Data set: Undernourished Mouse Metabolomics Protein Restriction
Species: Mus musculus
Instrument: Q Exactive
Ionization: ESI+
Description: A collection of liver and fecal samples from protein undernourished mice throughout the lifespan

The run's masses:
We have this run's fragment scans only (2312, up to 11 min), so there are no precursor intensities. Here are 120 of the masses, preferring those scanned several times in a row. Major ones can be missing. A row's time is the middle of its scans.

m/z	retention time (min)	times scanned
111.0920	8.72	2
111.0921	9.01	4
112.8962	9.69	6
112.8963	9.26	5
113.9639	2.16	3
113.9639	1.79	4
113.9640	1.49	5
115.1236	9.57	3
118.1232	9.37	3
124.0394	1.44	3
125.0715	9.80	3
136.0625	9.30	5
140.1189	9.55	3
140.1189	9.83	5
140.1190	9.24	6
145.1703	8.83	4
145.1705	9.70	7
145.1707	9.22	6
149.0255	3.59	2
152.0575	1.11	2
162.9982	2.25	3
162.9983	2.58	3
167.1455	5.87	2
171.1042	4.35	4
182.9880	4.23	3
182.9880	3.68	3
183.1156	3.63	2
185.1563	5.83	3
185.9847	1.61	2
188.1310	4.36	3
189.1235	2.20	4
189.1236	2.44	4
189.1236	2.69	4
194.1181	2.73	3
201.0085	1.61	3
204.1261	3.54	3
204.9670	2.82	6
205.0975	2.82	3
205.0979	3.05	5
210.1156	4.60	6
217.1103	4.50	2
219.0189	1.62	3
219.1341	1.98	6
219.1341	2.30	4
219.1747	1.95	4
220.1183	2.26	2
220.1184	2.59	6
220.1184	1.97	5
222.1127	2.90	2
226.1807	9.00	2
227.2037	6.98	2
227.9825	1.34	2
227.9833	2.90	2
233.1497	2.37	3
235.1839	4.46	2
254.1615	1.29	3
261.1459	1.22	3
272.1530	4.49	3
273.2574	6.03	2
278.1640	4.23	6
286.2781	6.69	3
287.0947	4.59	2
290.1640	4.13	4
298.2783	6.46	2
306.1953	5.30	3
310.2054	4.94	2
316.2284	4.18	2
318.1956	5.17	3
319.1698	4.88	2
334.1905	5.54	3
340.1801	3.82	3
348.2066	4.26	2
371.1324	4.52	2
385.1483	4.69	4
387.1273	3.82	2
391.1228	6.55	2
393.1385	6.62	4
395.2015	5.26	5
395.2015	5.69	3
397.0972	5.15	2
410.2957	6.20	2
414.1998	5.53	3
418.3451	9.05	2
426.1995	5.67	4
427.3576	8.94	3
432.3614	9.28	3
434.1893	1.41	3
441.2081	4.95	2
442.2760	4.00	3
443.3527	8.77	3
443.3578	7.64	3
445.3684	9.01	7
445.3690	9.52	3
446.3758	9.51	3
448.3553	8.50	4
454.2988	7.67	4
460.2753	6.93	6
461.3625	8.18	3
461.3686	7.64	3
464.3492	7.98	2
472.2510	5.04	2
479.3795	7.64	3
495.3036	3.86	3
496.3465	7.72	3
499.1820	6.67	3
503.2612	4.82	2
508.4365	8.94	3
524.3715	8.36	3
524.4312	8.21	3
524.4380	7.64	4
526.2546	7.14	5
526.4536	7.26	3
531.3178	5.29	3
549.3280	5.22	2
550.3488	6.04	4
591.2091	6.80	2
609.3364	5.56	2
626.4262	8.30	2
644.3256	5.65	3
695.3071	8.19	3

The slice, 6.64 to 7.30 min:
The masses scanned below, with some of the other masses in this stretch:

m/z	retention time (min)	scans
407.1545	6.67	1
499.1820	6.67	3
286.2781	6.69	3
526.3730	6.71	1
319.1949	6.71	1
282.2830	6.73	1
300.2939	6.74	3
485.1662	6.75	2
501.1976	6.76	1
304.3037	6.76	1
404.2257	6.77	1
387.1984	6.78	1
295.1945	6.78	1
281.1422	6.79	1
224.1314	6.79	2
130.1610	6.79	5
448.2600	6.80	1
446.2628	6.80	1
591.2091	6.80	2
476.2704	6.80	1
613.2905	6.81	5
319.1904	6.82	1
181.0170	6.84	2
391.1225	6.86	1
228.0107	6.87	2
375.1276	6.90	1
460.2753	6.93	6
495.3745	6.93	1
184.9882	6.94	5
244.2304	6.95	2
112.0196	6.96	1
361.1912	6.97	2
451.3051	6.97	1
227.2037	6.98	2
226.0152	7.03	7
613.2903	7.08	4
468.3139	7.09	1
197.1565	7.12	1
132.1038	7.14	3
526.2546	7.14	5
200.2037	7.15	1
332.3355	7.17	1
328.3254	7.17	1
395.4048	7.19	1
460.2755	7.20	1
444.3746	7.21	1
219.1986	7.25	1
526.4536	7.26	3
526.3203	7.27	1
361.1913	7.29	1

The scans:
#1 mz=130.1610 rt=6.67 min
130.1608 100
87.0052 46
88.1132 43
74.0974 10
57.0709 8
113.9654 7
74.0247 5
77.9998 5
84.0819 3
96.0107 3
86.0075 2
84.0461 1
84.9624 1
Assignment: The ion is C8H20N+. Estimated probability 0.90. Class: Organonitrogen compounds. A better scan would help confirm this.
Peak formulas, by exact mass: 57.0709: C4H9+ (loss of C4H11N); 74.0974: C4H12N+ (loss of C4H8); 88.1132: C5H14N+ (loss of C3H6); 130.1608: precursor

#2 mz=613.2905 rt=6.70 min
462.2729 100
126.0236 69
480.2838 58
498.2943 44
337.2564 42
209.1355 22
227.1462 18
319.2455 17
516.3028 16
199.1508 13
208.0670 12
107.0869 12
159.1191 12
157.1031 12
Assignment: Tentatively 3-Sulfocholyltaurine, CC(CCC(=O)NCCS(=O)(=O)O)C1CCC2C3C(O)CC4CC(OS(=O)(=O)O)CCC4(C)C3CC(O)C12C or a related isomer (C26H45NO10S2, [M+NH4]+). Estimated probability 0.52. Class: Steroids and steroid derivatives.
Possible structures for C26H45NO10S2 [M+NH4]+ (probability): 26% 3-Sulfocholyltaurine, CC(CCC(=O)NCCS(=O)(=O)O)C1CCC2C3C(O)CC4CC(OS(=O)(=O)O)CCC4(C)C3CC(O)C12C; 16% CC(CCC(=O)NCCS(=O)(=O)O)C1CCC2C3C(OS(=O)(=O)O)CC4CC(O)CCC4(C)C3CC(O)C12C; 58% not listed
Peak formulas, by exact mass: 107.0869: C8H11+; 126.0236: C2H8NO3S+; 159.1191: C9H19S+; 199.1508: C12H23S+; 209.1355: C13H21S+; 227.1462: C13H23OS+; 498.2943: C23H48NO6S2+; 516.3028: C26H46NO7S+ (loss of H3NO3S)

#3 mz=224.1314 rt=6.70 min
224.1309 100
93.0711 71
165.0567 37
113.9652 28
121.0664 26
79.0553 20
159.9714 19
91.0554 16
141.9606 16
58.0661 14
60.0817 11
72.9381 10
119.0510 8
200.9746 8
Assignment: Best ion formula, uncertain: C12H18NO3+. A better scan would help confirm this. Estimated probability 0.87.
Peak formulas, by exact mass: 58.0661: C3H8N+; 60.0817: C3H10N+; 79.0553: C6H7+; 91.0554: C7H7+; 93.0711: C7H9+; 119.0510: C8H7O+; 121.0664: C8H9O+; 165.0567: C9H9O3+ (loss of C3H9N); 224.1309: precursor

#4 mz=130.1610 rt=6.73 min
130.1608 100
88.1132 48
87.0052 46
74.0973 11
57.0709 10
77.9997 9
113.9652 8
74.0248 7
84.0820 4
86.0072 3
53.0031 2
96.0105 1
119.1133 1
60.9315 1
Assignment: The ion is C8H20N+. A better scan would help confirm this.

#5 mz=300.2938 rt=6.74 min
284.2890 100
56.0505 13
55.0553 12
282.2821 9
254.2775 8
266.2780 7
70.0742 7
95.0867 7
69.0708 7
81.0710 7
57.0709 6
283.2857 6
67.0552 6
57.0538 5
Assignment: The ion is C18H38NO2+. A better scan would help confirm this. Much of the strong signal is not assigned to this ion.

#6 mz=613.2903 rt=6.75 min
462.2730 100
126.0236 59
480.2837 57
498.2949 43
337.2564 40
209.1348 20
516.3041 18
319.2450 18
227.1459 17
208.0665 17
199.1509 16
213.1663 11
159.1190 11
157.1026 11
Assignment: Tentatively 3-Sulfocholyltaurine, CC(CCC(=O)NCCS(=O)(=O)O)C1CCC2C3C(O)CC4CC(OS(=O)(=O)O)CCC4(C)C3CC(O)C12C or a related isomer (C26H45NO10S2, [M+NH4]+). Estimated probability 0.52. Class: Steroids and steroid derivatives.
Possible structures for C26H45NO10S2 [M+NH4]+ (probability): 26% 3-Sulfocholyltaurine, CC(CCC(=O)NCCS(=O)(=O)O)C1CCC2C3C(O)CC4CC(OS(=O)(=O)O)CCC4(C)C3CC(O)C12C; 16% CC(CCC(=O)NCCS(=O)(=O)O)C1CCC2C3C(OS(=O)(=O)O)CC4CC(O)CCC4(C)C3CC(O)C12C; 58% not listed
Peak formulas, by exact mass: 126.0236: C2H8NO3S+; 157.1026: C12H13+; 159.1190: C9H19S+; 199.1509: C12H23S+; 498.2949: C23H48NO6S2+

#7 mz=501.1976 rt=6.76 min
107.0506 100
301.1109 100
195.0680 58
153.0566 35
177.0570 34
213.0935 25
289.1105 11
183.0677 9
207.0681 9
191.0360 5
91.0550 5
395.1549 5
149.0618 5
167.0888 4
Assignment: Formula candidates: C27H33O7S+, score 0.10.

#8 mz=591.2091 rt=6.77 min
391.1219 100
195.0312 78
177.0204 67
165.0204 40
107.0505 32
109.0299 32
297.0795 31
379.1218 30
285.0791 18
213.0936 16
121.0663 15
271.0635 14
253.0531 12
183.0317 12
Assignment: Ion C36H31O8+, likely [M+H]+ of C36H30O8; structure open. A better scan would help confirm this. Estimated probability 0.74.
Peak formulas, by exact mass: 107.0505: C7H7O+; 109.0299: C6H5O2+; 121.0663: C8H9O+; 177.0204: C9H5O4+; 195.0312: C9H7O5+; 213.0936: C14H13O2+; 271.0635: C15H11O5+; 285.0791: C16H13O5+; 297.0795: C17H13O5+; 379.1218: C22H19O6+; 391.1219: C23H19O6+

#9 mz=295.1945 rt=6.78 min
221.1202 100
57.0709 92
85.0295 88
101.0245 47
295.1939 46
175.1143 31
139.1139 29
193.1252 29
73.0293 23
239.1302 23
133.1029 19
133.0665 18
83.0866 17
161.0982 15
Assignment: Ion C17H27O4+, likely [M+H]+ of C17H26O4; structure open. Estimated probability 0.86.
Peak formulas, by exact mass: 57.0709: C4H9+; 73.0293: C3H5O2+; 83.0866: C6H11+; 85.0295: C4H5O2+; 101.0245: C4H5O3+; 133.0665: C9H9O+; 133.1029: C10H13+; 161.0982: C11H13O+; 239.1302: C13H19O4+ (loss of C4H8); 295.1939: precursor

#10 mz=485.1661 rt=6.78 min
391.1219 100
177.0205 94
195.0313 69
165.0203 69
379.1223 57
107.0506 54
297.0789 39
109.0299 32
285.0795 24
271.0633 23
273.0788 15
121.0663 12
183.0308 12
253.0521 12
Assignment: Best ion formula, uncertain: C29H25O7+. A better scan would help confirm this. Estimated probability 0.66.
Peak formulas, by exact mass: 107.0506: C7H7O+; 109.0299: C6H5O2+; 121.0663: C8H9O+; 165.0203: C8H5O4+; 177.0205: C9H5O4+; 183.0308: C8H7O5+; 195.0313: C9H7O5+; 253.0521: C15H9O4+; 271.0633: C15H11O5+; 273.0788: C15H13O5+; 285.0795: C16H13O5+; 297.0789: C17H13O5+; 379.1223: C22H19O6+; 391.1219: C23H19O6+ (loss of C6H6O)

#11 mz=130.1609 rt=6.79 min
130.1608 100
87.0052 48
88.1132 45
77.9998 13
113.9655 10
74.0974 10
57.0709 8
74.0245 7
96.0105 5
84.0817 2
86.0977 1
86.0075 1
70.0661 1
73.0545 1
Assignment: The ion is C8H20N+. A better scan would help confirm this.

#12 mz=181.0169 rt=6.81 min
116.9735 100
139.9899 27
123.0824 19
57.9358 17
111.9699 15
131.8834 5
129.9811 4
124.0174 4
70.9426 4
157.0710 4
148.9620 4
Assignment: Reads as inorganic or metal-containing ion. Estimated probability 0.80.

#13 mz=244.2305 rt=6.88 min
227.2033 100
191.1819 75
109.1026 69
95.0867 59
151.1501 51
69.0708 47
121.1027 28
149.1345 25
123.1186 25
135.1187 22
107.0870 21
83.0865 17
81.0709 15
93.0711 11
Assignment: Best ion formula, uncertain: C14H30NO2+. Another ion of the same compound would help confirm this. Estimated probability 0.75.
Peak formulas, by exact mass: 69.0708: C5H9+; 81.0709: C6H9+; 83.0865: C6H11+; 93.0711: C7H9+; 95.0867: C7H11+; 107.0870: C8H11+; 109.1026: C8H13+; 121.1027: C9H13+; 123.1186: C9H15+; 149.1345: C11H17+; 151.1501: C11H19+; 191.1819: C14H23+ (loss of 2 H2O + NH3); 227.2033: C14H27O2+ (loss of NH3)

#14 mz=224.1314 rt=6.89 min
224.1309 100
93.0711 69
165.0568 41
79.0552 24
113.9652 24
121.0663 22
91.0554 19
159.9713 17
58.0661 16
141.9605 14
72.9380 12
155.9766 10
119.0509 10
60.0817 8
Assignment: The ion is C12H18NO3+. A better scan would help confirm this. Estimated probability 0.91.
Peak formulas, by exact mass: 58.0661: C3H8N+; 60.0817: C3H10N+; 79.0552: C6H7+; 91.0554: C7H7+; 93.0711: C7H9+; 119.0509: C8H7O+; 121.0663: C8H9O+; 224.1309: precursor

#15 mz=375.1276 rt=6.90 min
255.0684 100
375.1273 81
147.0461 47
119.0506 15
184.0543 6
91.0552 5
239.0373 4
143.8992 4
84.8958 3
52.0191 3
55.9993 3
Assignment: Ion C23H19O5+, likely [M+H]+ of C23H18O5; structure open. A better scan would help confirm this. Estimated probability 0.73.
Possible structures for C23H18O5 [M+H]+ (probability): 10% O=C1CC(c2ccc(O)cc2)Oc2c(C=Cc3ccccc3)c(O)cc(O)c21; 8% O=C1CC(c2ccc(O)cc2)Oc2cc(O)c(C=Cc3ccccc3)c(O)c21; 82% not listed
Peak formulas, by exact mass: 91.0552: C7H7+; 119.0506: C8H7O+; 147.0461: C9H7O2+; 255.0684: C15H11O4+; 375.1273: precursor

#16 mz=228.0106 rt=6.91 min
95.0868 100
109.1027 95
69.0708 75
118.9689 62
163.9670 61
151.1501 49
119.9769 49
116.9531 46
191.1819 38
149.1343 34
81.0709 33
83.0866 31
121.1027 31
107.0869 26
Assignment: Reads as inorganic or metal-containing ion. A better scan would help confirm this. Estimated probability 0.78.

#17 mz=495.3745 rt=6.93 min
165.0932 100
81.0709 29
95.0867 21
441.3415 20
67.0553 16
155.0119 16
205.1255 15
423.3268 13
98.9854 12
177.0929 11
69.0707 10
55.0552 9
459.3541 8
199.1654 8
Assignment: Ion C29H51O6+, likely [M+H]+ of C29H50O6; structure open. A better scan would help confirm this. Estimated probability 0.77.
Peak formulas, by exact mass: 55.0552: C4H7+; 67.0553: C5H7+; 69.0707: C5H9+; 81.0709: C6H9+; 95.0867: C7H11+; 177.0929: C11H13O2+; 423.3268: C29H43O2+; 441.3415: C29H45O3+ (loss of 3 H2O)

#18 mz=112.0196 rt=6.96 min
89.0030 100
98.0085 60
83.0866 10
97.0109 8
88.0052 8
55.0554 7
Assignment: No confident match or formula.

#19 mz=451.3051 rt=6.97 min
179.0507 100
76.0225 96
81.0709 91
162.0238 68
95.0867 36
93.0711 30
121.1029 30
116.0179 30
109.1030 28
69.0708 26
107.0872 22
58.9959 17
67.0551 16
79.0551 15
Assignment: Best ion formula, uncertain: C22H44KN4O3+. Another ion of the same compound would help confirm this. Estimated probability 0.67.
Peak formulas, by exact mass: 67.0551: C5H7+; 69.0708: C5H9+; 79.0551: C6H7+; 81.0709: C6H9+; 93.0711: C7H9+; 95.0867: C7H11+; 107.0872: C8H11+; 109.1030: C8H13+; 121.1029: C9H13+

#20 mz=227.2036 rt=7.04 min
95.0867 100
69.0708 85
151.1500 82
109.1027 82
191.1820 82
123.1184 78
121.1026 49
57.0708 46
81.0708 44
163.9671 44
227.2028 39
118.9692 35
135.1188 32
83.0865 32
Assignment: Ion C14H27O2+, likely [M+H]+ of C14H26O2; structure open. Estimated probability 0.92.
Peak formulas, by exact mass: 57.0708: C4H9+; 69.0708: C5H9+; 81.0708: C6H9+; 83.0865: C6H11+; 95.0867: C7H11+; 109.1027: C8H13+; 121.1026: C9H13+; 123.1184: C9H15+; 151.1500: C11H19+ (loss of C3H8O2); 227.2028: precursor

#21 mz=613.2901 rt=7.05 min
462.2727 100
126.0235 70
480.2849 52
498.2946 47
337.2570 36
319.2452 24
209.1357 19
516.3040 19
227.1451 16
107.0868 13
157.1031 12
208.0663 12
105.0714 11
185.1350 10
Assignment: Tentatively 3-Sulfocholyltaurine, CC(CCC(=O)NCCS(=O)(=O)O)C1CCC2C3C(O)CC4CC(OS(=O)(=O)O)CCC4(C)C3CC(O)C12C or a related isomer (C26H45NO10S2, [M+NH4]+). Estimated probability 0.52. Class: Steroids and steroid derivatives.
Possible structures for C26H45NO10S2 [M+NH4]+ (probability): 26% 3-Sulfocholyltaurine, CC(CCC(=O)NCCS(=O)(=O)O)C1CCC2C3C(O)CC4CC(OS(=O)(=O)O)CCC4(C)C3CC(O)C12C; 16% CC(CCC(=O)NCCS(=O)(=O)O)C1CCC2C3C(OS(=O)(=O)O)CC4CC(O)CCC4(C)C3CC(O)C12C; 58% not listed
Peak formulas, by exact mass: 105.0714: C8H9+; 107.0868: C8H11+; 126.0235: C2H8NO3S+; 185.1350: C11H21S+; 209.1357: C13H21S+; 498.2946: C23H48NO6S2+

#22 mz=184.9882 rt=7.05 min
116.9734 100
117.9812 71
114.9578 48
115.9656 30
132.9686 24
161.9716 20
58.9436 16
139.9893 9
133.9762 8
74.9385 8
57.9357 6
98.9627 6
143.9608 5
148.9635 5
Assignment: Reads as inorganic or metal-containing ion. Estimated probability 0.80.

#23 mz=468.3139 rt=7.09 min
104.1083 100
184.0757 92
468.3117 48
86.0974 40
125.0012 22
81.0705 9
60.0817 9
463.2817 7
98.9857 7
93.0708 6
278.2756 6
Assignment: Best ion formula, uncertain: C22H47NO7P+. A better scan would help confirm this. Estimated probability 0.87.
Peak formulas, by exact mass: 60.0817: C3H10N+; 81.0705: C6H9+; 86.0974: C5H12N+; 93.0708: C7H9+; 98.9857: H4O4P+; 104.1083: C5H14NO+; 125.0012: C2H6O4P+; 468.3117: precursor

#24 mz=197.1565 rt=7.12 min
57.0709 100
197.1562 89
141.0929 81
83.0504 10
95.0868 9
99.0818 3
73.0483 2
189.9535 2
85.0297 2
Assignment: Best ion formula, uncertain: C12H21O2+. A better scan would help confirm this. Estimated probability 0.62.
Possible structures for C12H20O2 [M+H]+ (probability): 24% 2-tert-butyl-5,5-dimethylcyclohexane-1,3-dione, CC1(C)CC(=O)C(C(C)(C)C)C(=O)C1; 3% 5,5-dimethyl-3-(2-methylpropoxy)cyclohex-2-en-1-one, CC(C)COC1=CC(=O)CC(C)(C)C1; 73% not listed
Peak formulas, by exact mass: 57.0709: C4H9+; 83.0504: C5H7O+; 95.0868: C7H11+; 141.0929: C8H13O2+ (loss of C4H8)

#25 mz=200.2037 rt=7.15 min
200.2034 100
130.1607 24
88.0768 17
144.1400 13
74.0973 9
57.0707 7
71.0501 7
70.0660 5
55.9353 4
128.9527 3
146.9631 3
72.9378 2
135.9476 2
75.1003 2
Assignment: Ion C12H26NO+, likely [M+H]+ of C12H25NO; structure open. A better scan would help confirm this. Estimated probability 0.75.
Possible structures for C12H25NO [M+H]+ (probability): 45% N,N-dibutylbutanamide, CCCCN(CCCC)C(=O)CCC; 55% not listed
Peak formulas, by exact mass: 57.0707: C4H9+; 70.0660: C4H8N+; 71.0501: C4H7O+; 74.0973: C4H12N+; 88.0768: C4H10NO+; 130.1607: C8H20N+ (loss of C4H6O); 144.1400: C8H18NO+ (loss of C4H8); 200.2034: precursor

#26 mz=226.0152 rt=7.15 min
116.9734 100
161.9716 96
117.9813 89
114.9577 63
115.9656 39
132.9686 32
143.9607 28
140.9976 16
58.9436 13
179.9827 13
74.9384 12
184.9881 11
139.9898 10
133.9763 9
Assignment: Reads as inorganic or metal-containing ion. Estimated probability 0.80.

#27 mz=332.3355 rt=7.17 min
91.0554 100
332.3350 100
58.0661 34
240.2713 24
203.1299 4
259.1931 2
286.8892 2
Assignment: [M]+ of C23H42N; probably Benzyl-dimethyl-tetradecylammonium, CCCCCCCCCCCCCC[N+](C)(C)Cc1ccccc1 or a near isomer. A better scan would help confirm this. Estimated probability 0.71.
Peak formulas, by exact mass: 58.0661: C3H8N+; 91.0554: C7H7+; 240.2713: C16H34N+ (loss of C7H8); 332.3350: precursor

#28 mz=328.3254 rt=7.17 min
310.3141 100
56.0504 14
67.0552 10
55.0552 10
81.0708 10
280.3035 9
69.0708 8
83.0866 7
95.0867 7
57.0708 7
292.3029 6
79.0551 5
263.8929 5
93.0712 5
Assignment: Ion C20H42NO2+, likely [M+H]+ of C20H41NO2; structure open. Estimated probability 0.97. Class: Organooxygen compounds.
Peak formulas, by exact mass: 55.0552: C4H7+; 56.0504: C3H6N+; 57.0708: C4H9+; 67.0552: C5H7+; 69.0708: C5H9+; 79.0551: C6H7+; 81.0708: C6H9+; 83.0866: C6H11+; 93.0712: C7H9+; 95.0867: C7H11+; 280.3035: C19H38N+ (loss of CH4O2); 292.3029: C20H38N+ (loss of 2 H2O); 310.3141: C20H40NO+ (loss of H2O)

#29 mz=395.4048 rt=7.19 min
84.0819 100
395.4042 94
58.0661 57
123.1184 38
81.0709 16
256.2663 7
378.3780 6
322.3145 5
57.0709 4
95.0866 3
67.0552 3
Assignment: Tentatively N-(2,2,6,6-tetramethylpiperidin-4-yl)hexadecanamide, CCCCCCCCCCCCCCCC(=O)NC1CC(C)(C)NC(C)(C)C1 or a related isomer (C25H50N2O, [M+H]+). A better scan would help confirm this. Estimated probability 0.57.
Peak formulas, by exact mass: 57.0709: C4H9+; 58.0661: C3H8N+; 81.0709: C6H9+; 84.0819: C5H10N+; 123.1184: C9H15+; 256.2663: C16H34NO+; 322.3145: C21H40NO+ (loss of C4H11N); 378.3780: C25H48NO+ (loss of NH3); 395.4042: precursor

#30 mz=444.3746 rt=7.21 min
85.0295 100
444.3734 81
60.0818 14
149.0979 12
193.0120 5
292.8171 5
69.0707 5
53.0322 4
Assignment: Tentatively the lipid CAR 18:0;O (C25H49NO5, [M+H]+). Estimated probability 0.50.
Peak formulas, by exact mass: 60.0818: C3H10N+; 69.0707: C5H9+; 85.0295: C4H5O2+; 149.0979: C10H13O+; 444.3734: precursor

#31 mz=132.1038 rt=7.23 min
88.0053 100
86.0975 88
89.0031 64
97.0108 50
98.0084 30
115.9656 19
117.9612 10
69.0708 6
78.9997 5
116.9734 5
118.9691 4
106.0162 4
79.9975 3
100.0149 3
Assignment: The ion is C6H14NO2+. A better scan would help confirm this. Much of the strong signal is not assigned to this ion.

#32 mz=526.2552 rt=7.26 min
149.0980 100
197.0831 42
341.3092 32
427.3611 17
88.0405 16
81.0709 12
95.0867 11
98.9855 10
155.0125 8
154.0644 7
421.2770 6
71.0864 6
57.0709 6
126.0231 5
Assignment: Best ion formula, uncertain: C26H40NO8S+. Estimated probability 0.59.
Possible structures for C26H39NO8S [M+H]+ (probability): 20% COc1c(O)c(C)c(CC=C(C)CCC=C(C)CCC=C(C)C(=O)NCCS(=O)(=O)O)c(O)c1OC (in silico); 80% not listed
Peak formulas, by exact mass: 57.0709: C4H9+; 71.0864: C5H11+; 81.0709: C6H9+; 88.0405: C3H6NO2+; 95.0867: C7H11+; 126.0231: C2H8NO3S+; 154.0644: C11H8N+

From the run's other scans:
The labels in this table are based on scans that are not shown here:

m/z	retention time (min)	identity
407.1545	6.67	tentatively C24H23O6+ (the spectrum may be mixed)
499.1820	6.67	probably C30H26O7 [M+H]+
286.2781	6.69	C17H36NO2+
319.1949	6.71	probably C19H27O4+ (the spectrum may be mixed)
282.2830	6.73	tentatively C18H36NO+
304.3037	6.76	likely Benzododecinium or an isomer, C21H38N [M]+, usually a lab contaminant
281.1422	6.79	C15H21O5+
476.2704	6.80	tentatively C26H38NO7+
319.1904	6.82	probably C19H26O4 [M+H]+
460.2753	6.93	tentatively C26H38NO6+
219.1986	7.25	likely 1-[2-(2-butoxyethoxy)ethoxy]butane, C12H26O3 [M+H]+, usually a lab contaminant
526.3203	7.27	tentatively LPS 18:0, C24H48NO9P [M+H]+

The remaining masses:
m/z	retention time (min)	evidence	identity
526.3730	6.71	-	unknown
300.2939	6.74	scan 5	probably C18H38NO2+ (the spectrum may be mixed)
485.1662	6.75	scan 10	tentatively C29H25O7+
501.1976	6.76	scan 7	unknown
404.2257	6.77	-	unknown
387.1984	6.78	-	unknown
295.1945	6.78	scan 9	probably C17H26O4 [M+H]+
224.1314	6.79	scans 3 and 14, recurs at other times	tentatively C12H18NO3+ (perhaps background, or a peak's tail)
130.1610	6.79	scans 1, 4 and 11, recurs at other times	probably C8H20N+ (perhaps background, or a peak's tail)
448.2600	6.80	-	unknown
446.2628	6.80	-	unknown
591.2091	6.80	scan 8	probably C36H30O8 [M+H]+
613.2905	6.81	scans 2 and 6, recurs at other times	tentatively 3-Sulfocholyltaurine or an isomer, C26H45NO10S2 [M+NH4]+ (perhaps background, or a peak's tail)
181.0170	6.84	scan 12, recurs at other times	probably an inorganic or metal-containing ion (perhaps background, or a peak's tail)
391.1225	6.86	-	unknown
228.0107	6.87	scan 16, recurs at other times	probably an inorganic or metal-containing ion (perhaps background, or a peak's tail)
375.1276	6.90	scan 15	probably C23H18O5 [M+H]+
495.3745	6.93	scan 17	probably C29H50O6 [M+H]+
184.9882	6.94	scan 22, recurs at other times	probably an inorganic or metal-containing ion (perhaps background, or a peak's tail)
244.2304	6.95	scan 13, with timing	probably [M+NH4]+ of the molecule that gives 227.2037 (C14H26O2)
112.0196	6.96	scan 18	unknown
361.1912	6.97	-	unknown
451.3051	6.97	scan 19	tentatively C22H44KN4O3+
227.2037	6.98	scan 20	probably C14H26O2 [M+H]+
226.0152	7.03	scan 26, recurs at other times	probably an inorganic or metal-containing ion (perhaps background, or a peak's tail)
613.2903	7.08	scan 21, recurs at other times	tentatively 3-Sulfocholyltaurine or an isomer, C26H45NO10S2 [M+NH4]+ (perhaps background, or a peak's tail)
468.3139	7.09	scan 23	tentatively C22H47NO7P+
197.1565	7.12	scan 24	tentatively C12H21O2+
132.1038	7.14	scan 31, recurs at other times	probably C6H14NO2+ (the spectrum may be mixed) (perhaps background, or a peak's tail)
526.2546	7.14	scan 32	tentatively C26H40NO8S+
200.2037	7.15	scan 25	probably C12H25NO [M+H]+
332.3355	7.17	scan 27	likely Benzyl-dimethyl-tetradecylammonium or an isomer, C23H42N [M]+, usually a lab contaminant
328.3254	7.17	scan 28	probably C20H41NO2 [M+H]+
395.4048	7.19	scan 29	tentatively N-(2,2,6,6-tetramethylpiperidin-4-yl)hexadecanamide or an isomer, C25H50N2O [M+H]+, usually a lab contaminant
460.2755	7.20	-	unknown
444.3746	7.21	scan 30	tentatively CAR 18:0;O, C25H49NO5 [M+H]+
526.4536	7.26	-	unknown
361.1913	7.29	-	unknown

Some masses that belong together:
- At 6.98 min, 2 masses probably come from one molecule, C14H26O2: 227.2037 [M+H]+ and 244.2304 [M+NH4]+.